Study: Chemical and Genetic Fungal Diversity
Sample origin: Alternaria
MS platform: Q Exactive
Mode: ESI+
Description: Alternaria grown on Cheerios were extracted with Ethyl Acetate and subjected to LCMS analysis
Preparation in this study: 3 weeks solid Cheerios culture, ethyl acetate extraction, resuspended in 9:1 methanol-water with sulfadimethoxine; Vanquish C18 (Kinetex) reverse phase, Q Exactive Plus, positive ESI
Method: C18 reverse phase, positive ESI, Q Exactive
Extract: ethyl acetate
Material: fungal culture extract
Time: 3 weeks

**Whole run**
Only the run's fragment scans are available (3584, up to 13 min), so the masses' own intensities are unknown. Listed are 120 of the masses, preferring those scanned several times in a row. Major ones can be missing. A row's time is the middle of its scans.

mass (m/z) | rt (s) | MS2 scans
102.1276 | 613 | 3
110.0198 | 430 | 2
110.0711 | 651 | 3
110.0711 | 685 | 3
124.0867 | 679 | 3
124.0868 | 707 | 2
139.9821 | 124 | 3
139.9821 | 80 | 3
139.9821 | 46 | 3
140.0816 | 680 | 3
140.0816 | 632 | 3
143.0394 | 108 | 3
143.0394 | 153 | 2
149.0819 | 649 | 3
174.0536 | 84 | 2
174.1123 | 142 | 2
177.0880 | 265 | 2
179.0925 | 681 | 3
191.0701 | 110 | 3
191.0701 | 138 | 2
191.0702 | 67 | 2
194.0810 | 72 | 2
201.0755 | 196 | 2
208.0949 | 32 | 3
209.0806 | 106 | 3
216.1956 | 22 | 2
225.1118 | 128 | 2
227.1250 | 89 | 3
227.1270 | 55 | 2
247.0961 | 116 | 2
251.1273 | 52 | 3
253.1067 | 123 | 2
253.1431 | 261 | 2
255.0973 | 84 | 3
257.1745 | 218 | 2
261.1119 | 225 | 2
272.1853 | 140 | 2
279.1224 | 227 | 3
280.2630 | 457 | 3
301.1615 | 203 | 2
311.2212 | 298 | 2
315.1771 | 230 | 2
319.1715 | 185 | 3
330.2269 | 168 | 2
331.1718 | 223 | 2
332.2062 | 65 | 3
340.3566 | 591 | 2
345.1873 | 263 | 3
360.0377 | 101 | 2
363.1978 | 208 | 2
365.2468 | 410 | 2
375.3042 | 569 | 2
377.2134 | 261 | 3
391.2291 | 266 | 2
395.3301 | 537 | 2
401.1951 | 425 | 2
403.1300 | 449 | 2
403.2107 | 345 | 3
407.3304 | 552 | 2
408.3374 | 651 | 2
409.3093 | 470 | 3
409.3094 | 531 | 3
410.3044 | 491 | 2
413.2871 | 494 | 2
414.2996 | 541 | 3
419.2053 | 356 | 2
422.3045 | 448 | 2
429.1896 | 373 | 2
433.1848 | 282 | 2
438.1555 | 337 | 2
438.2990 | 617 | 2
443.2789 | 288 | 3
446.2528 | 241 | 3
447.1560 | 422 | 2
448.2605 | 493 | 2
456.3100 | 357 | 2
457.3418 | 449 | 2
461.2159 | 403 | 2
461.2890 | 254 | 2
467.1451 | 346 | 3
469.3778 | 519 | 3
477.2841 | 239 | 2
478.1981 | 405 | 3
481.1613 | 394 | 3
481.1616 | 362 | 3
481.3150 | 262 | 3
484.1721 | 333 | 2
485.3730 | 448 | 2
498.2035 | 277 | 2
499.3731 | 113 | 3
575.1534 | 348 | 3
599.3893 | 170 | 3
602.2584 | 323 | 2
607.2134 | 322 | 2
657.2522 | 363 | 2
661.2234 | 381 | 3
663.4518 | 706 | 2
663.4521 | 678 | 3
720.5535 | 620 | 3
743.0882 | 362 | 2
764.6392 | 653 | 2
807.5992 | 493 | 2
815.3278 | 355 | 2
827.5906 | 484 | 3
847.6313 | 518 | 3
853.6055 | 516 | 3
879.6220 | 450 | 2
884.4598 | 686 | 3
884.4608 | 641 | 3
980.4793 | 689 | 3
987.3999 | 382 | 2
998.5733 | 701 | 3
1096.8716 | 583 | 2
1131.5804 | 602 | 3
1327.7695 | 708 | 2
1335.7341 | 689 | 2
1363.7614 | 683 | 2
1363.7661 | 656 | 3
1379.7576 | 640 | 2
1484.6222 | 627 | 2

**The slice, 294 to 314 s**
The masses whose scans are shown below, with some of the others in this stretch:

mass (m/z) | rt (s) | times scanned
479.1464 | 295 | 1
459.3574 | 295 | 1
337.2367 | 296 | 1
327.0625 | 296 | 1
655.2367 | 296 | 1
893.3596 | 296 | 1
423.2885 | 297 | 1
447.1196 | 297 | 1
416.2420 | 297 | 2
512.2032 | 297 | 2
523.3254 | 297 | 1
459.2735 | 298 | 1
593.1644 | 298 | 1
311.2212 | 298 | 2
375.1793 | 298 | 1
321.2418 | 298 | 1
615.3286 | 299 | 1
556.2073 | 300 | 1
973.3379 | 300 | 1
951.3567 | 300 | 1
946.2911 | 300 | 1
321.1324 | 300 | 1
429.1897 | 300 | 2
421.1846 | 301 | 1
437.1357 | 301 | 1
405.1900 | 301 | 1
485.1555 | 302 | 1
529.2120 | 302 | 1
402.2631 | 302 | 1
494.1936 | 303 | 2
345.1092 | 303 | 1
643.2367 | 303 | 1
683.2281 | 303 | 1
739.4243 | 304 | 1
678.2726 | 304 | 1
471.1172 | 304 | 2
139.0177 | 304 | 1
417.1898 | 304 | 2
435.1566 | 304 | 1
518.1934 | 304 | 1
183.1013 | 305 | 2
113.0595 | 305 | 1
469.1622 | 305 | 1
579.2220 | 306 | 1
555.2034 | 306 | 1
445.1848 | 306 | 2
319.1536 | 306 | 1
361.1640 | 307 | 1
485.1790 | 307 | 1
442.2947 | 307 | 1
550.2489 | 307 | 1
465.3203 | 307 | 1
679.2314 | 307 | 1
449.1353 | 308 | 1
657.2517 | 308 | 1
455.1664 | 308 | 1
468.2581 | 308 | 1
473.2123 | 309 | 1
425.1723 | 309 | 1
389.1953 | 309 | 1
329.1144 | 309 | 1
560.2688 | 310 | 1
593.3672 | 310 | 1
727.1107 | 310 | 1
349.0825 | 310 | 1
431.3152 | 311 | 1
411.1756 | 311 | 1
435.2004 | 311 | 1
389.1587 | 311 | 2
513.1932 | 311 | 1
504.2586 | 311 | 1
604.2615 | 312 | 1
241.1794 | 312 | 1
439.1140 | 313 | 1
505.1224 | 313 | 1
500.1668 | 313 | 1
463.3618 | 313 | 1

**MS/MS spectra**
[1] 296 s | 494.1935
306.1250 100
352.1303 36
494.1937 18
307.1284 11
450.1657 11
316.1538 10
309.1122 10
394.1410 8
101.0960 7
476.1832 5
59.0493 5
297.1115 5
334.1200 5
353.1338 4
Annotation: Fragments with one fitting formula: 101.0960 C6H13O+, 59.0493 C3H7O+. No confident formula. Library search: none.

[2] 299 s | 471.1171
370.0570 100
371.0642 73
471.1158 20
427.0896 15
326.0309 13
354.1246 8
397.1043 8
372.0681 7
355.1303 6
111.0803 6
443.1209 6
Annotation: Fragments with one fitting formula: 111.0803 C7H11O+. Formula candidates: C18H23N4O9S+ 0.20. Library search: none.

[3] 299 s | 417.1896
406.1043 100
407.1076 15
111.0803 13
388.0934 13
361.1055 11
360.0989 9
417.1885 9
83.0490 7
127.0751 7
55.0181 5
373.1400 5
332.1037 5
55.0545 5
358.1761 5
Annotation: Ion formula C23H29O7+; adduct and structure open. A better scan would help confirm this. Much of the strong signal is not assigned to this ion.

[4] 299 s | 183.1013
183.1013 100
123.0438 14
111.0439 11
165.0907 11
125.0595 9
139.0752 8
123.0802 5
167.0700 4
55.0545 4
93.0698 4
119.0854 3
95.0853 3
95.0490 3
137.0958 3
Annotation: Likely formula C10H14O3 ([M+H]+, ion C10H15O3+). Estimated probability 0.87.
Peak assignments:
  m/z 183.1013 C10H15O3+ precursor
  m/z 167.0700 C9H11O3+ (CH4 lost)
  m/z 165.0907 C10H13O2+ (H2O lost)
  m/z 139.0752 C8H11O2+ (C2H4O lost)
  m/z 137.0958 C9H13O+ (CH2O2 lost)
  m/z 125.0595 C7H9O2+ (C3H6O lost)
  m/z 123.0802 C8H11O+ (C2H4O2 lost)
  m/z 123.0438 C7H7O2+ (C3H8O lost)
  m/z 119.0854 C9H11+ (CH2O2 + H2O lost)
  m/z 111.0439 C6H7O2+ (C4H8O lost)
  m/z 95.0853 C7H11+ (C3H4O3 lost)
  m/z 95.0490 C6H7O+ (C4H8O2 lost)
  m/z 93.0698 C7H9+ (C3H6O3 lost)
  m/z 55.0545 C4H7+

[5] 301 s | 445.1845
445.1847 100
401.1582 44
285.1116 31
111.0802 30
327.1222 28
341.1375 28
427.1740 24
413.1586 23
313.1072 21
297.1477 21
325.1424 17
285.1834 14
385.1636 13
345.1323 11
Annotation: Ion formula C24H29O8+; adduct and structure open. Estimated probability 1.00.
Peak assignments:
  m/z 445.1847 C24H29O8+ precursor
  m/z 427.1740 C24H27O7+ (H2O lost)
  m/z 413.1586 C23H25O7+ (CH4O lost)
  m/z 401.1582 C22H25O7+ (C2H4O lost)
  m/z 385.1636 C22H25O6+ (C2H4O2 lost)
  m/z 345.1323 C19H21O6+
  m/z 341.1375 C20H21O5+
  m/z 327.1222 C19H19O5+
  m/z 325.1424 C20H21O4+
  m/z 313.1072 C18H17O5+
  m/z 297.1477 C19H21O3+
  m/z 285.1834 C19H25O2+
  m/z 285.1116 C17H17O4+
  m/z 111.0802 C7H11O+

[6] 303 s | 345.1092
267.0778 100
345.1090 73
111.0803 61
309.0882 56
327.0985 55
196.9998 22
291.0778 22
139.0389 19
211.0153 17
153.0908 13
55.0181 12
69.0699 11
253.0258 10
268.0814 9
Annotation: Likely formula C16H21ClO6 ([M+H]+, ion C16H22ClO6+). Estimated probability 0.94.
Peak assignments:
  m/z 345.1090 C16H22ClO6+ precursor
  m/z 327.0985 C16H20ClO5+ (H2O lost)
  m/z 309.0882 C16H18ClO4+ (2 H2O lost)
  m/z 291.0778 C16H16ClO3+ (3 H2O lost)
  m/z 267.0778 C14H16ClO3+ (C2H6O3 lost)
  m/z 211.0153 C10H8ClO3+
  m/z 196.9998 C9H6ClO3+
  m/z 153.0908 C9H13O2+
  m/z 139.0389 C7H7O3+
  m/z 111.0803 C7H11O+
  m/z 69.0699 C5H9+
  m/z 55.0181 C3H3O+

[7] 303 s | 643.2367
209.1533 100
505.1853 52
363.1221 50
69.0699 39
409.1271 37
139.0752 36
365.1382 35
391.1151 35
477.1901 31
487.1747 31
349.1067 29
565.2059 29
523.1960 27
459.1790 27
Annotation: Likely formula C33H38O13 ([M+H]+, ion C33H39O13+). Estimated probability 0.94.
Peak assignments:
  m/z 565.2059 C31H33O10+ (C2H6O3 lost)
  m/z 523.1960 C29H31O9+
  m/z 505.1853 C29H29O8+
  m/z 477.1901 C28H29O7+
  m/z 459.1790 C28H27O6+
  m/z 409.1271 C23H21O7+
  m/z 365.1382 C22H21O5+
  m/z 363.1221 C22H19O5+
  m/z 349.1067 C21H17O5+
  m/z 209.1533 C13H21O2+
  m/z 139.0752 C8H11O2+
  m/z 69.0699 C5H9+

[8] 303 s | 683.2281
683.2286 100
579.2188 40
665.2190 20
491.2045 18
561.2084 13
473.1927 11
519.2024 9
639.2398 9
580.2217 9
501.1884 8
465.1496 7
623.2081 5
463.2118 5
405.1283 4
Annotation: Best ion formula, uncertain: C33H40NaO14+. Estimated probability 0.65.
Peak assignments:
  m/z 683.2286 C33H40NaO14+ precursor
  m/z 665.2190 C33H38NaO13+ (H2O lost)
  m/z 639.2398 C32H40NaO12+ (CO2 lost)
  m/z 623.2081 C31H36NaO12+ (C2H4O2 lost)
  m/z 579.2188 C30H36NaO10+
  m/z 561.2084 C30H34NaO9+
  m/z 473.1927 C27H30NaO6+
  m/z 465.1496 C24H26NaO8+
  m/z 463.2118 C28H31O6+

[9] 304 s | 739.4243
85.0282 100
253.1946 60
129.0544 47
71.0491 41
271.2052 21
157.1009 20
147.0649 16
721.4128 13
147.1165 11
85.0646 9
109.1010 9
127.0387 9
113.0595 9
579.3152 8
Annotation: [M+H]+ of C39H62O13; a weak lead is CC1OC(OC2C(OC3CCC4(C)C(=CCC5C4CCC4(C)C5CC5OC6(CCC(CO)CO6)C(C)C54)C3)OC(CO)C(O)C2O)C(O)C(O)C1O or something close to it. Estimated probability 0.52. Class: Steroids and steroid derivatives.
Peak assignments:
  m/z 721.4128 C39H61O12+ (H2O lost)
  m/z 579.3152 C31H47O10+
  m/z 271.2052 C19H27O+
  m/z 253.1946 C19H25+
  m/z 157.1009 C12H13+
  m/z 147.1165 C11H15+
  m/z 147.0649 C6H11O4+
  m/z 129.0544 C6H9O3+
  m/z 127.0387 C6H7O3+
  m/z 113.0595 C6H9O2+
  m/z 109.1010 C8H13+
  m/z 85.0646 C5H9O+
  m/z 85.0282 C4H5O2+
  m/z 71.0491 C4H7O+

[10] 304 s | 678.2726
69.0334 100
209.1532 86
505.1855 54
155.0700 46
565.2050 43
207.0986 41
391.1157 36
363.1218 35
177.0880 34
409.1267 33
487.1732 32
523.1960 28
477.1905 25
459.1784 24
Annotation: Fragments with one fitting formula: 155.0700 C8H11O3+, 69.0334 C4H5O+. No confident formula. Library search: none.

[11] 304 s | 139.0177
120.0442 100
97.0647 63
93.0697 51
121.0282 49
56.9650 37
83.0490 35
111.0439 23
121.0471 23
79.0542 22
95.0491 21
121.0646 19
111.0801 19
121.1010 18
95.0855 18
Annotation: Reads as calcium adduct ion (CaC4H7N2O+). A better scan would help confirm this. Estimated probability 0.77.

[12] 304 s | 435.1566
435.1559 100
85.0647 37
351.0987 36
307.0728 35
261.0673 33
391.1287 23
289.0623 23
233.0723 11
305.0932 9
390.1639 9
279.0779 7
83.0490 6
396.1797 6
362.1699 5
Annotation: Reads as metal adduct ion. Estimated probability 0.55.

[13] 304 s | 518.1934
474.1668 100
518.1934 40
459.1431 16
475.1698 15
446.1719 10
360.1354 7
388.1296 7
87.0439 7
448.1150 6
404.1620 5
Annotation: Fragments with one fitting formula: 87.0439 C4H7O2+. Formula candidates: C26H33NO8P+ 0.08. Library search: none.

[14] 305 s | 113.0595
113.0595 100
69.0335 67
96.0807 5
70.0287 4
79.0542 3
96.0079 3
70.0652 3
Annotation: Ion formula C6H9O2+; adduct and structure open. Estimated probability 1.00.
Candidates for C6H10O3 [M+H-H2O]+, with the chance of each:
  (Hydroxyethyl)methacrylate, C=C(C)C(=O)OCCO, p=0.39
  not listed, p=0.61
Peak assignments:
  m/z 113.0595 C6H9O2+ precursor
  m/z 69.0335 C4H5O+ (C2H4O lost)

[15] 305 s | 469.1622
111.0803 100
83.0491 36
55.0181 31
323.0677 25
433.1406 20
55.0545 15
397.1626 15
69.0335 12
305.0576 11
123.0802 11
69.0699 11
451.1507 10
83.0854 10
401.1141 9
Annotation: Precursor loses 2 H2O to 433.1406. Fragments with one fitting formula: 123.0802 C8H11O+, 111.0803 C7H11O+, 83.0854 C6H11+, 83.0491 C5H7O+, 69.0699 C5H9+, 69.0335 C4H5O+, 55.0545 C4H7+, 55.0181 C3H3O+. Formula candidates: C21H29N2O8S+ 0.17. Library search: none.

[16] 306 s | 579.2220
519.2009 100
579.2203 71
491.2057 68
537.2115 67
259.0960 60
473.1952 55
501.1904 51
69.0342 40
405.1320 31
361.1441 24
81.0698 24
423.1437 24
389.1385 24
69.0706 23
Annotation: Likely formula C32H34O10 ([M+H]+, ion C32H35O10+). Estimated probability 0.73.
Peak assignments:
  m/z 579.2203 C32H35O10+ precursor
  m/z 537.2115 C30H33O9+ (C2H2O lost)
  m/z 519.2009 C30H31O8+ (C2H4O2 lost)
  m/z 501.1904 C30H29O7+ (C2H6O3 lost)
  m/z 491.2057 C29H31O7+ (C3H4O3 lost)
  m/z 473.1952 C29H29O6+
  m/z 423.1437 C24H23O7+
  m/z 405.1320 C24H21O6+
  m/z 389.1385 C24H21O5+
  m/z 361.1441 C23H21O4+
  m/z 259.0960 C15H15O4+
  m/z 81.0698 C6H9+
  m/z 69.0706 C5H9+
  m/z 69.0342 C4H5O+

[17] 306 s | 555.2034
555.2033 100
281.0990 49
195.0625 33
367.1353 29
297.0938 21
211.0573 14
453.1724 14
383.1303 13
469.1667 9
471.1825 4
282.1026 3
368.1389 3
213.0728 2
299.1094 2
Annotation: Likely formula C24H36O13 ([M+Na]+, ion C24H36NaO13+). Estimated probability 0.99.
Peak assignments:
  m/z 555.2033 C24H36NaO13+ precursor
  m/z 471.1825 C20H32NaO11+ (C4H4O2 lost)
  m/z 469.1667 C20H30NaO11+ (C4H6O2 lost)
  m/z 453.1724 C20H30NaO10+
  m/z 383.1303 C16H24NaO9+
  m/z 367.1353 C16H24NaO8+
  m/z 299.1094 C12H20NaO7+
  m/z 297.0938 C12H18NaO7+
  m/z 281.0990 C12H18NaO6+
  m/z 213.0728 C8H14NaO5+
  m/z 211.0573 C8H12NaO5+
  m/z 195.0625 C8H12NaO4+

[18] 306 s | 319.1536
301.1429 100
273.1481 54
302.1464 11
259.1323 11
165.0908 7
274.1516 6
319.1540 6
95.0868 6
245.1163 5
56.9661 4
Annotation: Likely formula C18H22O5 ([M+H]+, ion C18H23O5+). Estimated probability 0.85.
Candidates for C18H22O5 [M+H]+, with the chance of each:
  Zearalenone, CC1CCCC(=O)CCCC=Cc2cc(O)cc(O)c2C(=O)O1, p=0.10
  Laurycolactone A, CC1=CC(=O)C2(C)C1CC(=O)C1(C)C3C(=O)OC(C3C)C(O)C21, p=0.04
  not listed, p=0.86
Peak assignments:
  m/z 319.1540 C18H23O5+ precursor
  m/z 301.1429 C18H21O4+ (H2O lost)
  m/z 273.1481 C17H21O3+ (CH2O2 lost)
  m/z 259.1323 C16H19O3+ (C2H4O2 lost)
  m/z 245.1163 C15H17O3+ (C3H6O2 lost)
  m/z 165.0908 C10H13O2+

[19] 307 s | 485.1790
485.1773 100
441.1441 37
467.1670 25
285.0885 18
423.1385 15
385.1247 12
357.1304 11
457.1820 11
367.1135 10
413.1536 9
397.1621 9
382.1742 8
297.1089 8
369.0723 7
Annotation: No confident formula. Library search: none.

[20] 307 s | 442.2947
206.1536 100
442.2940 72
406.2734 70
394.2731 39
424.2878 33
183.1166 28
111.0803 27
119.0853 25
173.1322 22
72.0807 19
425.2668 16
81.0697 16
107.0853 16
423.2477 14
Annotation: Ion formula C27H40NO4+; adduct and structure open. Estimated probability 0.98.
Peak assignments:
  m/z 442.2940 C27H40NO4+ precursor
  m/z 425.2668 C27H37O4+ (NH3 lost)
  m/z 406.2734 C27H36NO2+ (2 H2O lost)
  m/z 394.2731 C26H36NO2+ (CH4O2 lost)
  m/z 206.1536 C13H20NO+
  m/z 183.1166 C14H15+
  m/z 173.1322 C13H17+
  m/z 119.0853 C9H11+
  m/z 111.0803 C7H11O+
  m/z 107.0853 C8H11+
  m/z 81.0697 C6H9+
  m/z 72.0807 C4H10N+

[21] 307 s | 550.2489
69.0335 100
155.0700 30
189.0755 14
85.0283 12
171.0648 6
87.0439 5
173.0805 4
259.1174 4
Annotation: Appears at about the same time as scan 17, and the two masses fit one molecule, C24H36O13, as [M+Na]+ there and [M+NH4]+ here. That would make the ion C24H40NO13+.
Peak assignments:
  m/z 259.1174 C12H19O6+
  m/z 189.0755 C8H13O5+
  m/z 173.0805 C8H13O4+
  m/z 171.0648 C8H11O4+
  m/z 155.0700 C8H11O3+
  m/z 87.0439 C4H7O2+
  m/z 85.0283 C4H5O2+
  m/z 69.0335 C4H5O+

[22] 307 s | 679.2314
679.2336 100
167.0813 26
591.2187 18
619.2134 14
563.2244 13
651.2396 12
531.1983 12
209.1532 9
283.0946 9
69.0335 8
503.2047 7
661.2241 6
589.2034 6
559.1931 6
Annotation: Best ion formula, uncertain: C34H40NaO13+. This ion alone may not settle the call. Estimated probability 0.82.
Peak assignments:
  m/z 679.2336 C34H40NaO13+ precursor
  m/z 661.2241 C34H38NaO12+ (H2O lost)
  m/z 651.2396 C33H40NaO12+ (CO lost)
  m/z 619.2134 C32H36NaO11+ (C2H4O2 lost)
  m/z 591.2187 C31H36NaO10+ (C3H4O3 lost)
  m/z 283.0946 C15H16NaO4+
  m/z 209.1532 C13H21O2+
  m/z 69.0335 C4H5O+

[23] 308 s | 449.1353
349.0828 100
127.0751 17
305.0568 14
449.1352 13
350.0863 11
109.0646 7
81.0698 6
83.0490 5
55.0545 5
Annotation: Fragments with one fitting formula: 127.0751 C7H11O2+, 109.0646 C7H9O+, 83.0490 C5H7O+, 81.0698 C6H9+. Formula candidates: C23H26ClO7+ 0.18. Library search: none.

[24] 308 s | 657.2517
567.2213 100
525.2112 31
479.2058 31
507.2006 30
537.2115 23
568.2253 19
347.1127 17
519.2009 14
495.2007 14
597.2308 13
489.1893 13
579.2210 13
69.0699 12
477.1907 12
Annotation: Likely formula C34H40O13 ([M+H]+, ion C34H41O13+). Estimated probability 0.85.
Peak assignments:
  m/z 597.2308 C32H37O11+ (C2H4O2 lost)
  m/z 579.2210 C32H35O10+ (C2H6O3 lost)
  m/z 567.2213 C31H35O10+ (C3H6O3 lost)
  m/z 537.2115 C30H33O9+
  m/z 525.2112 C29H33O9+
  m/z 519.2009 C30H31O8+
  m/z 507.2006 C29H31O8+
  m/z 495.2007 C28H31O8+
  m/z 489.1893 C29H29O7+
  m/z 479.2058 C28H31O7+
  m/z 477.1907 C28H29O7+
  m/z 347.1127 C18H19O7+
  m/z 69.0699 C5H9+

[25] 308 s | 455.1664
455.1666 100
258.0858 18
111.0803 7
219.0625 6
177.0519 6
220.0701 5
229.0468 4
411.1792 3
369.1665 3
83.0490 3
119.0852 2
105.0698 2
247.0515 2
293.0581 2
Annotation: Likely formula C23H28O8 ([M+Na]+, ion C23H28NaO8+). Estimated probability 0.99.
Peak assignments:
  m/z 455.1666 C23H28NaO8+ precursor
  m/z 369.1665 C20H26NaO5+ (C3H2O3 lost)
  m/z 258.0858 C13H15NaO4+•
  m/z 229.0468 C11H10NaO4+
  m/z 220.0701 C10H13NaO4+•
  m/z 219.0625 C10H12NaO4+
  m/z 177.0519 C8H10NaO3+
  m/z 119.0852 C9H11+
  m/z 111.0803 C7H11O+
  m/z 105.0698 C8H9+
  m/z 83.0490 C5H7O+

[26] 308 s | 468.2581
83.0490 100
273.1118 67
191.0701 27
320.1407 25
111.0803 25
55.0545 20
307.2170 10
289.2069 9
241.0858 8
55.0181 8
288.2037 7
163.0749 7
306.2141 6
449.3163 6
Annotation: Likely formula C24H34O8 ([M+NH4]+, ion C24H38NO8+). Estimated probability 0.98.
Peak assignments:
  m/z 320.1407 C21H20O3+•
  m/z 241.0858 C15H13O3+
  m/z 191.0701 C11H11O3+
  m/z 163.0749 C10H11O2+
  m/z 111.0803 C7H11O+
  m/z 83.0490 C5H7O+
  m/z 55.0545 C4H7+
  m/z 55.0181 C3H3O+

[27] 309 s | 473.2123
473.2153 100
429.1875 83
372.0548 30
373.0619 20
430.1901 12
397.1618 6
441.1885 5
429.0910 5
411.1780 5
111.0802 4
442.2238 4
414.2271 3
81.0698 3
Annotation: Appears at about the same time as scan 26, and the two masses fit one molecule, C24H34O8, as [M+NH4]+ there and [M+Na]+ here. So this ion is probably C24H34NaO8+.
Peak assignments:
  m/z 473.2153 C24H34NaO8+ precursor
  m/z 441.1885 C23H30NaO7+ (CH4O lost)
  m/z 429.1875 C22H30NaO7+ (C2H4O lost)
  m/z 397.1618 C21H26NaO6+ (C3H8O2 lost)
  m/z 111.0802 C7H11O+
  m/z 81.0698 C6H9+

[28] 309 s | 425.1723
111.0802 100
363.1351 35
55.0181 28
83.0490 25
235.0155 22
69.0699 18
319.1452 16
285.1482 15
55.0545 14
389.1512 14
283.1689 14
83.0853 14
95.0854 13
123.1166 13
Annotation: Precursor loses 2 H2O to 389.1512. Formula candidates: C21H30O7P+ 0.53. The first would be C21H29O7P as [M+H]+. Under C21H30O7P+: assigned ions: 389.1512 C21H26O5P+, 363.1351 C19H24O5P+, 319.1452 C18H24O3P+, 285.1482 C18H21O3+, 283.1689 C19H23O2+, 235.0155 C11H8O4P+, 123.1166 C9H15+, 111.0802 C7H11O+, 95.0854 C7H11+, 83.0853 C6H11+, 83.0490 C5H7O+, 69.0699 C5H9+, 55.0545 C4H7+, 55.0181 C3H3O+. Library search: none.

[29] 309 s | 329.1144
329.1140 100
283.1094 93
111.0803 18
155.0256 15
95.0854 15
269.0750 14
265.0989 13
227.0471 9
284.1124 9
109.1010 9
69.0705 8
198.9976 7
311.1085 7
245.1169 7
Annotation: Best ion formula, uncertain: C16H22ClO5+. Estimated probability 0.65.
Peak assignments:
  m/z 329.1140 C16H22ClO5+ precursor
  m/z 283.1094 C15H20ClO3+ (CH2O2 lost)
  m/z 265.0989 C15H18ClO2+ (CH2O2 + H2O lost)
  m/z 245.1169 C15H17O3+
  m/z 227.0471 C11H12ClO3+
  m/z 155.0256 C8H8ClO+
  m/z 111.0803 C7H11O+
  m/z 109.1010 C8H13+
  m/z 95.0854 C7H11+
  m/z 69.0705 C5H9+

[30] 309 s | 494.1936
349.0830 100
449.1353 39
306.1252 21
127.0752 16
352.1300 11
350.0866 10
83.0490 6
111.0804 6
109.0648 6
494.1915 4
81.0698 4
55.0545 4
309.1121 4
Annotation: Precursor loses C2H7N to 449.1353. Formula candidates: C24H33NO8P+ 0.70. The first would be C24H32NO8P as [M+H]+. Under C24H33NO8P+: fragments: 449.1353 C22H26O8P+, 352.1300 C17H23NO5P+, 349.0830 C17H18O6P+, 309.1121 C19H17O4+, 306.1252 C16H21NO3P+, 127.0752 C7H11O2+, 111.0804 C7H11O+, 109.0648 C7H9O+, 83.0490 C5H7O+, 81.0698 C6H9+, 55.0545 C4H7+. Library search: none.

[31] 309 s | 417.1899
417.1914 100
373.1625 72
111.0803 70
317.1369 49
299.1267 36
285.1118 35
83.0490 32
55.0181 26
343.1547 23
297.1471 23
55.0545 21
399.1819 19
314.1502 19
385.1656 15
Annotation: Likely formula C23H28O7 ([M+H]+, ion C23H29O7+). Estimated probability 0.94.
Peak assignments:
  m/z 417.1914 C23H29O7+ precursor
  m/z 385.1656 C22H25O6+ (CH4O lost)
  m/z 373.1625 C21H25O6+ (C2H4O lost)
  m/z 343.1547 C20H23O5+ (C3H6O2 lost)
  m/z 317.1369 C18H21O5+
  m/z 314.1502 C19H22O4+•
  m/z 299.1267 C18H19O4+
  m/z 297.1471 C19H21O3+
  m/z 285.1118 C17H17O4+
  m/z 111.0803 C7H11O+
  m/z 83.0490 C5H7O+
  m/z 55.0545 C4H7+
  m/z 55.0181 C3H3O+

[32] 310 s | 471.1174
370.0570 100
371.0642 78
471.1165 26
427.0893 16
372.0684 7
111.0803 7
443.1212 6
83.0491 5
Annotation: Fragments with one fitting formula: 111.0803 C7H11O+. Formula candidates: C18H23N4O9S+ 0.19. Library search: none.

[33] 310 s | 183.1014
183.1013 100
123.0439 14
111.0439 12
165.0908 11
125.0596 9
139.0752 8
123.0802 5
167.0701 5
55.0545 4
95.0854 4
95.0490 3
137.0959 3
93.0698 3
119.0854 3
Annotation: Likely formula C10H14O3 ([M+H]+, ion C10H15O3+). Estimated probability 0.87.
Peak assignments:
  m/z 183.1013 C10H15O3+ precursor
  m/z 167.0701 C9H11O3+ (CH4 lost)
  m/z 165.0908 C10H13O2+ (H2O lost)
  m/z 139.0752 C8H11O2+ (C2H4O lost)
  m/z 137.0959 C9H13O+ (CH2O2 lost)
  m/z 125.0596 C7H9O2+ (C3H6O lost)
  m/z 123.0802 C8H11O+ (C2H4O2 lost)
  m/z 123.0439 C7H7O2+ (C3H8O lost)
  m/z 119.0854 C9H11+ (CH2O2 + H2O lost)
  m/z 111.0439 C6H7O2+ (C4H8O lost)
  m/z 95.0854 C7H11+ (C3H4O3 lost)
  m/z 95.0490 C6H7O+ (C4H8O2 lost)
  m/z 93.0698 C7H9+ (C3H6O3 lost)
  m/z 55.0545 C4H7+

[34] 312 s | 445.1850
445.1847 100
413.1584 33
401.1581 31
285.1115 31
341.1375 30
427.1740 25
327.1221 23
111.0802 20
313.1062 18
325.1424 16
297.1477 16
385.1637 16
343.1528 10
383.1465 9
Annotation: Ion formula C24H29O8+; adduct and structure open. Estimated probability 1.00.
Peak assignments:
  m/z 445.1847 C24H29O8+ precursor
  m/z 427.1740 C24H27O7+ (H2O lost)
  m/z 413.1584 C23H25O7+ (CH4O lost)
  m/z 401.1581 C22H25O7+ (C2H4O lost)
  m/z 385.1637 C22H25O6+ (C2H4O2 lost)
  m/z 343.1528 C20H23O5+
  m/z 341.1375 C20H21O5+
  m/z 327.1221 C19H19O5+
  m/z 325.1424 C20H21O4+
  m/z 313.1062 C18H17O5+
  m/z 297.1477 C19H21O3+
  m/z 285.1115 C17H17O4+
  m/z 111.0802 C7H11O+

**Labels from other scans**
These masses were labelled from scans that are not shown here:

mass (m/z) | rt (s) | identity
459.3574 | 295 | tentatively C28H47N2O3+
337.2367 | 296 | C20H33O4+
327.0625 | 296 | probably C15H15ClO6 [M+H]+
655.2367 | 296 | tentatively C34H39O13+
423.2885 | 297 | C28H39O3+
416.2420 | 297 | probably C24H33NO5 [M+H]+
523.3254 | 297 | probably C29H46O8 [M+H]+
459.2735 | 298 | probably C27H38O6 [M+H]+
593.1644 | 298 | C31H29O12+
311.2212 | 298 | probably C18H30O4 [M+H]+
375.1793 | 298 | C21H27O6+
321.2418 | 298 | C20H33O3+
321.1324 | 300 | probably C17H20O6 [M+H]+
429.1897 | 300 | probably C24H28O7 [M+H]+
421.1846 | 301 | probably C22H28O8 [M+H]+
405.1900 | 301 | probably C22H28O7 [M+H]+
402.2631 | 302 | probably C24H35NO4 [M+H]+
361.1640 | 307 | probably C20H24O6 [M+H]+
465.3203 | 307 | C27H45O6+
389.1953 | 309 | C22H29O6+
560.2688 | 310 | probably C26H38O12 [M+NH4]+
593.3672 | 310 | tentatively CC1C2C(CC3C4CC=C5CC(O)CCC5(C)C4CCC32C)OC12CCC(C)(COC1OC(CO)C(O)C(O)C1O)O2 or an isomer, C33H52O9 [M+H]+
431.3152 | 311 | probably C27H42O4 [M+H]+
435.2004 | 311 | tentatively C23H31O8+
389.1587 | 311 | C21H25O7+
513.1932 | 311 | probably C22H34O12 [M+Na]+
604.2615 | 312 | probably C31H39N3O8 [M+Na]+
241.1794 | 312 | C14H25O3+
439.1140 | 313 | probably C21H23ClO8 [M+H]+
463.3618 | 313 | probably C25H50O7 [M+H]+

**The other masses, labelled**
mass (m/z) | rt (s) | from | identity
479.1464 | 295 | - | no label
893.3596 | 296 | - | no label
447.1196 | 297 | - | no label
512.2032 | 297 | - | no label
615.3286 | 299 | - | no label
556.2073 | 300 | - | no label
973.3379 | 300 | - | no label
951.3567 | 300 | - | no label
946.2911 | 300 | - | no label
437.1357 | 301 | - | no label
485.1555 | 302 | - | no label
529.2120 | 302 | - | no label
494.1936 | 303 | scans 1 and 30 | no label
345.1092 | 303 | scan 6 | probably C16H21ClO6 [M+H]+
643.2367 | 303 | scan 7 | probably C33H38O13 [M+H]+
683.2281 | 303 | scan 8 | tentatively C33H40NaO14+
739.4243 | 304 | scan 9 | tentatively CC1OC(OC2C(OC3CCC4(C)C(=CCC5C4CCC4(C)C5CC5OC6(CCC(CO)CO6)C(C)C54)C3)OC(CO)C(O)C2O)C(O)C(O)C1O or an isomer, C39H62O13 [M+H]+
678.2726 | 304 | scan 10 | no label
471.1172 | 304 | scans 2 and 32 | no label
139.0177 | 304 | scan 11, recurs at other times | probably a calcium adduct ion (perhaps background, or a peak's tail)
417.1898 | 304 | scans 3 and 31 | probably C23H28O7 [M+H]+
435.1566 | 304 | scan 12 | probably a metal adduct ion
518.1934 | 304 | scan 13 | no label
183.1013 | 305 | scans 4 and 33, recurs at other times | probably C10H14O3 [M+H]+ (perhaps background, or a peak's tail)
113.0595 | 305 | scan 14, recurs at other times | C6H9O2+ (perhaps background, or a peak's tail)
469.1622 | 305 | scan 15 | no label
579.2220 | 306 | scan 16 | probably C32H34O10 [M+H]+
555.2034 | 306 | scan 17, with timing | probably [M+Na]+ of the molecule that gives 550.2489 (C24H36O13)
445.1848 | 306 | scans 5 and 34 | C24H29O8+
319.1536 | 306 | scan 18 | probably C18H22O5 [M+H]+
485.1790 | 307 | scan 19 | no label
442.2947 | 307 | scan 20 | C27H40NO4+
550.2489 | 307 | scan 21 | probably C24H36O13 [M+NH4]+
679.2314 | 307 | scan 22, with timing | probably [M+Na]+ of the molecule that gives 657.2517 (C34H40O13)
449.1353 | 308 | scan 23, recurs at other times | no label (perhaps background, or a peak's tail)
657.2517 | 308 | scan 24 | probably C34H40O13 [M+H]+
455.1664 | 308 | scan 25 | probably C23H28O8 [M+Na]+
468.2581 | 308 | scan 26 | probably C24H34O8 [M+NH4]+
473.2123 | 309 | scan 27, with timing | probably [M+Na]+ of the molecule that gives 468.2581 (C24H34O8)
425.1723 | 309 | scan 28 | no label
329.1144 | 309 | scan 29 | tentatively C16H22ClO5+
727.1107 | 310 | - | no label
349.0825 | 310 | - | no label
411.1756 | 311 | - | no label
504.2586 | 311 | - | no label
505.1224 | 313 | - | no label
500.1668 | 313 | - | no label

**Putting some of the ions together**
- At 307 s, 2 masses probably come from one molecule, C24H36O13: 550.2489 [M+NH4]+ and 555.2034 [M+Na]+.
- At 308 s, 2 masses probably come from one molecule, C34H40O13: 657.2517 [M+H]+ and 679.2314 [M+Na]+.
- At 308 s, 2 masses probably come from one molecule, C24H34O8: 468.2581 [M+NH4]+ and 473.2123 [M+Na]+.